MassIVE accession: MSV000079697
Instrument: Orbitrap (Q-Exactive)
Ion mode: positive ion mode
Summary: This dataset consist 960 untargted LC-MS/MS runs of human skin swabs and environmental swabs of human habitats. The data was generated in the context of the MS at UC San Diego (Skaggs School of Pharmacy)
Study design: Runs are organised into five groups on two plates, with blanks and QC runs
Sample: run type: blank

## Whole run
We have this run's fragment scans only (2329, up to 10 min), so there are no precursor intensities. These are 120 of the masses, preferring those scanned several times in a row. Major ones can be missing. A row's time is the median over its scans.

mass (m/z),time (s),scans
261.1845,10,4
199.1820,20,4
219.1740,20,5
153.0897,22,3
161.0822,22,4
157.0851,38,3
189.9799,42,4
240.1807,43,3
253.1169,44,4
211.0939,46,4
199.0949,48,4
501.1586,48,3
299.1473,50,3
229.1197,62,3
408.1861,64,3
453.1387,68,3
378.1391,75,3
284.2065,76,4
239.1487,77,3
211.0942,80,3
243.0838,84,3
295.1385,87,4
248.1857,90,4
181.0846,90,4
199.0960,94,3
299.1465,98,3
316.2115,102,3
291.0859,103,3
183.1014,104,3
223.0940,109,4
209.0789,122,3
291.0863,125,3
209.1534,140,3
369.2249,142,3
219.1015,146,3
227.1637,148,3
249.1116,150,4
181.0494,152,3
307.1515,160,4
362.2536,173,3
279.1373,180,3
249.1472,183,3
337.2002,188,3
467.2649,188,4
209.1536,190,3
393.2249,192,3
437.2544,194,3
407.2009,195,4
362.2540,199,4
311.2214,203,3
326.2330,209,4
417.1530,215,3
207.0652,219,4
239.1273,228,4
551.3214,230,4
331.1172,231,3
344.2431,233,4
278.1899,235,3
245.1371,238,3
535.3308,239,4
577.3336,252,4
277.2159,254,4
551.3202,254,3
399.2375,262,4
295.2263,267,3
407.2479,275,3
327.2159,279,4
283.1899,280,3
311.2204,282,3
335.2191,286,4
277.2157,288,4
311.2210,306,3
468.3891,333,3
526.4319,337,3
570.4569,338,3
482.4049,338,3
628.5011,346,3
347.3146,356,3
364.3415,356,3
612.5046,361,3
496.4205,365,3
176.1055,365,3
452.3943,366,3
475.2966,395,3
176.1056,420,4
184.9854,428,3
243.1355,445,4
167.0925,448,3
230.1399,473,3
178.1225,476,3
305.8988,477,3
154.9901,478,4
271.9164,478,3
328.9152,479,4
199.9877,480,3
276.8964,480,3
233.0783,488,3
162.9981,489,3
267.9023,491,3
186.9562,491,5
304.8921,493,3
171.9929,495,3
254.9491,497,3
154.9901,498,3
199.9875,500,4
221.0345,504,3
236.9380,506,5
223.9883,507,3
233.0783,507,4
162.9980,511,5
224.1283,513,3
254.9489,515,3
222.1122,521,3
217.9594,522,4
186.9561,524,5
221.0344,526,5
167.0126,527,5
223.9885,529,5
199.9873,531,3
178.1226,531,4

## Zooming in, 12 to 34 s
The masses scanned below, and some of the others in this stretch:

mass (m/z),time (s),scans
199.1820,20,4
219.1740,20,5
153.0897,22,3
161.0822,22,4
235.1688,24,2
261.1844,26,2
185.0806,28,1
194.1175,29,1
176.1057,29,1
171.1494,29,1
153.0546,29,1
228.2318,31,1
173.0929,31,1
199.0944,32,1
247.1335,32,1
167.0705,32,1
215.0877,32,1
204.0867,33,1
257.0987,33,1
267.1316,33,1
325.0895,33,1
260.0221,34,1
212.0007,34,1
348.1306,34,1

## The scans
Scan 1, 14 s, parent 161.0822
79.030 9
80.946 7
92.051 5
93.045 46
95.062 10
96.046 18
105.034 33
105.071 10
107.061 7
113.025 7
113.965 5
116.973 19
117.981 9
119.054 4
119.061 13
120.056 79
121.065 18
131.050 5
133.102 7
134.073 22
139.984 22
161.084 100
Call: Mass differences fit HCN to 134.073. By mass alone: 121.065 C8H9O+, 120.056 C6H6N3+, 107.061 C6H7N2+, 93.045 C5H5N2+.

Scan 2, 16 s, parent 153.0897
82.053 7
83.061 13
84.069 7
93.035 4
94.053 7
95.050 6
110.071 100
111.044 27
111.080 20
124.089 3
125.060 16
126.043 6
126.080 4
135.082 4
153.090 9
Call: Likely formula C9H12O2 ([M+H]+, ion C9H13O2+).

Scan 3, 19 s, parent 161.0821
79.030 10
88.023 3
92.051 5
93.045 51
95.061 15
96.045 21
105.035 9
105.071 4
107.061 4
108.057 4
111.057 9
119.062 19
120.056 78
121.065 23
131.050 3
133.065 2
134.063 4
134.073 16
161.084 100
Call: Candidate ion formulas, none certain: C8H9N4+, score 0.19. By mass alone: 120.056 C6H6N3+, 96.045 C5H6NO+, 95.061 C5H7N2+, 93.045 C5H5N2+.

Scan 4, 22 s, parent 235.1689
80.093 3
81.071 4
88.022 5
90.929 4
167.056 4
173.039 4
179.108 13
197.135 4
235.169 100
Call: The ion is C15H23O2+. A better scan would help confirm this.

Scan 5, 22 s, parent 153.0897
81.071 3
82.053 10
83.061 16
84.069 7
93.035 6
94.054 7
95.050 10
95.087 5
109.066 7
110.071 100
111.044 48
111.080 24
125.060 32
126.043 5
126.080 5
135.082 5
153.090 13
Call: Mass differences fit C2H4 to 125.060, C2H2O to 111.080. By mass alone: 125.060 C7H9O2+, 111.044 C6H7O2+, 110.071 C5H8N3+, 95.050 C6H7O+, 83.061 C4H7N2+. Possible markers: 110.071 (histidine immonium).

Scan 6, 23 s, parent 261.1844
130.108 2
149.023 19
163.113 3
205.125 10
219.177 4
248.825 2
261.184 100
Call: Ion formula probably C17H25O2+. A better scan would help confirm this.

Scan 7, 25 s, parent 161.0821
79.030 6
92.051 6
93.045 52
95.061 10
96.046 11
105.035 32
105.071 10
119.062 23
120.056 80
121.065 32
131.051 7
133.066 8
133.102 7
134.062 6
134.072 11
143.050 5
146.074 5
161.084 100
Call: Mass differences fit HCN to 134.072. By mass alone: 121.065 C8H9O+, 120.056 C6H6N3+, 93.045 C5H5N2+.

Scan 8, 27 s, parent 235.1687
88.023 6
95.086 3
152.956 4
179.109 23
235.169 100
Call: Ion formula probably C15H23O2+.

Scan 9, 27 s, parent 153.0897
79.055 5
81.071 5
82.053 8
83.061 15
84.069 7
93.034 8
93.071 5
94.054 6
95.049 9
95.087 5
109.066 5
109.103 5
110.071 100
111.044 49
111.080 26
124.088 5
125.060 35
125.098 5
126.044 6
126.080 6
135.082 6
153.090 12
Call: Mass differences fit C2H4 to 125.060, C2H2O to 111.080. By mass alone: 125.060 C7H9O2+, 111.044 C6H7O2+, 110.071 C5H8N3+, 95.049 C6H7O+, 93.034 C6H5O+, 83.061 C4H7N2+. Possible markers: 110.071 (histidine immonium).

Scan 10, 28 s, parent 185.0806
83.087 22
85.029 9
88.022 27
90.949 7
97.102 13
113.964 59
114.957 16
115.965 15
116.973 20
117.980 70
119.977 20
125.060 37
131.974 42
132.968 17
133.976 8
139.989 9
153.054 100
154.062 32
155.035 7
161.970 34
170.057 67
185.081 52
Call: Likely formula C9H12O4 ([M+H]+, ion C9H13O4+).

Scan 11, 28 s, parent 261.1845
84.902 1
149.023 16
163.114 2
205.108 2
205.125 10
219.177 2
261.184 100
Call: Ion formula probably C17H25O2+. This spectrum alone may not be enough to confirm it.

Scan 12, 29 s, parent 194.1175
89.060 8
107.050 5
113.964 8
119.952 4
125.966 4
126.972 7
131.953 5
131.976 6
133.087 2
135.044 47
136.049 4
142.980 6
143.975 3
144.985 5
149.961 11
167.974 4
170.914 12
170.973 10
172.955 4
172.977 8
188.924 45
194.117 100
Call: The ion is C11H16NO2+.

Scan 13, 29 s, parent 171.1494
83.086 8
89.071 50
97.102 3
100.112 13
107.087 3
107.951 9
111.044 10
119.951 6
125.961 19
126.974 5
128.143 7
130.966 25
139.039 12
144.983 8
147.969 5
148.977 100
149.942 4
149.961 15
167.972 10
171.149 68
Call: Ion formula probably C9H19N2O+. Some main peaks are unassigned, so the spectrum may be mixed.

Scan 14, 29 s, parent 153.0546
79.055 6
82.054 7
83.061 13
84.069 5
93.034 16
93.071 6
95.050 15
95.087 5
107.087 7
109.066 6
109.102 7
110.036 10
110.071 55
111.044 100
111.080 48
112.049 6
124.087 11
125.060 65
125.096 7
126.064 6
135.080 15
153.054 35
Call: Likely formula C8H8O3 ([M+H]+, ion C8H9O3+).
Candidates for C8H8O3 [M+H]+, with the chance of each: Vanillin, COc1cc(C=O)ccc1O: 12%; none of these: 88%
Peak formulas, by exact mass: m/z 93.034 C6H5O+ (C2H4O2 lost); m/z 95.050 C6H7O+ (C2H2O2 lost); m/z 111.044 C6H7O2+ (C2H2O lost); m/z 125.060 C7H9O2+ (CO lost); m/z 153.054 C8H9O3+ precursor

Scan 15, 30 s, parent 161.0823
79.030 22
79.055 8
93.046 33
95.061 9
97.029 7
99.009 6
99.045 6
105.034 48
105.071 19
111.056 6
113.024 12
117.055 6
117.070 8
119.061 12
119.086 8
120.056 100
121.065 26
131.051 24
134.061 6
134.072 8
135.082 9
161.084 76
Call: By mass alone: 121.065 C8H9O+, 120.056 C6H6N3+, 117.070 C9H9+, 117.055 C5H9O3+, 105.071 C8H9+, 95.061 C5H7N2+.

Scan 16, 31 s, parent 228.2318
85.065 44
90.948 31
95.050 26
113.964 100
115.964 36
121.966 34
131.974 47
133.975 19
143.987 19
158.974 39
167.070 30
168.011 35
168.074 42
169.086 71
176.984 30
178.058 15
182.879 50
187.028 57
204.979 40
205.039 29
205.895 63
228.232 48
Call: Ion formula probably C14H30NO+. A better scan would help confirm this. Some main peaks are unassigned, so the spectrum may be mixed.

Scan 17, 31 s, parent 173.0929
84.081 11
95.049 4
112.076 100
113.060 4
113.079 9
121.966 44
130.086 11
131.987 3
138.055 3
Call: Likely formula C7H12N2O3 ([M+H]+, ion C7H13N2O3+).
Peak formulas, by exact mass: m/z 84.081 C5H10N+ (C2H3NO3 lost); m/z 112.076 C6H10NO+ (CH3NO2 lost); m/z 130.086 C6H12NO2+ (HNCO lost)

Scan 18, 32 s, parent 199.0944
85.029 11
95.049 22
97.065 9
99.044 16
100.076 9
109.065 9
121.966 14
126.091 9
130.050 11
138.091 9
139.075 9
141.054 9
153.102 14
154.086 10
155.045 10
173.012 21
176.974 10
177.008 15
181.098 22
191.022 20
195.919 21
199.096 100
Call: Ion formula probably C10H15O4+. Some main peaks are unassigned, so the spectrum may be mixed.

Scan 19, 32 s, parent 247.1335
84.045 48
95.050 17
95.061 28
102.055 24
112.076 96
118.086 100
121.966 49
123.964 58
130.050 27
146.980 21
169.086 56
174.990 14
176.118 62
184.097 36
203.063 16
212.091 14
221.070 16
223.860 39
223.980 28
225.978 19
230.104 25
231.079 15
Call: Mass differences fit C6H6 to 169.086. By mass alone: 112.076 C6H10NO+, 95.061 C5H7N2+, 95.050 C6H7O+, 84.045 C4H6NO+. Possible markers: 84.045 (glutamate or glutamine fragment).

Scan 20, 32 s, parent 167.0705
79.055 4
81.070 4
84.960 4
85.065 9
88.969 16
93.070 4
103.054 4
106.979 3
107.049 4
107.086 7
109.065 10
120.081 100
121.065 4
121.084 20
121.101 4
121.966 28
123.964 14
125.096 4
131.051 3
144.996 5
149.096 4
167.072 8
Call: By mass alone: 109.065 C7H9O+, 107.086 C8H11+, 85.065 C5H9O+.

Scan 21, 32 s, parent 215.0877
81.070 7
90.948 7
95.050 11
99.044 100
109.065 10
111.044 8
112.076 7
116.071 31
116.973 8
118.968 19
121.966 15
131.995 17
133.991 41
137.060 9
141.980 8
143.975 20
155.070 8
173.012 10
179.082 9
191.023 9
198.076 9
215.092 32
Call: Ion formula probably C8H16NaO5+. This spectrum alone may not be enough to confirm it.

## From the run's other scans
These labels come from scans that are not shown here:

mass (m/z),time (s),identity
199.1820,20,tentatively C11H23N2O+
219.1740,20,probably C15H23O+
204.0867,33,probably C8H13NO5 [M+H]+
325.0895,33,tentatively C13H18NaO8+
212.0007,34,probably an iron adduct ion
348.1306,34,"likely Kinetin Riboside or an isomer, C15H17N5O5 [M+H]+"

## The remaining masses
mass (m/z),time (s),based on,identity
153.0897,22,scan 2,probably C9H12O2 [M+H]+
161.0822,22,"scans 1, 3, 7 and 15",unknown
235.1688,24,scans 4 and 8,probably C15H23O2+
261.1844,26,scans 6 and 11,tentatively C17H25O2+
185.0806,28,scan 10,probably C9H12O4 [M+H]+
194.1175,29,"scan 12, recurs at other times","probably C11H16NO2+ (perhaps background, or a peak's tail)"
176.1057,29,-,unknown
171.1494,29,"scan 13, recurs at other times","tentatively C9H19N2O+ (the spectrum may be mixed) (perhaps background, or a peak's tail)"
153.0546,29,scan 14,probably C8H8O3 [M+H]+
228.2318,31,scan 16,tentatively C14H30NO+ (the spectrum may be mixed)
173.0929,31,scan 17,probably C7H12N2O3 [M+H]+
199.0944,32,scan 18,tentatively C10H15O4+ (the spectrum may be mixed)
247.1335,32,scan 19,unknown
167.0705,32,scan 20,unknown
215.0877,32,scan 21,tentatively C8H16NaO5+
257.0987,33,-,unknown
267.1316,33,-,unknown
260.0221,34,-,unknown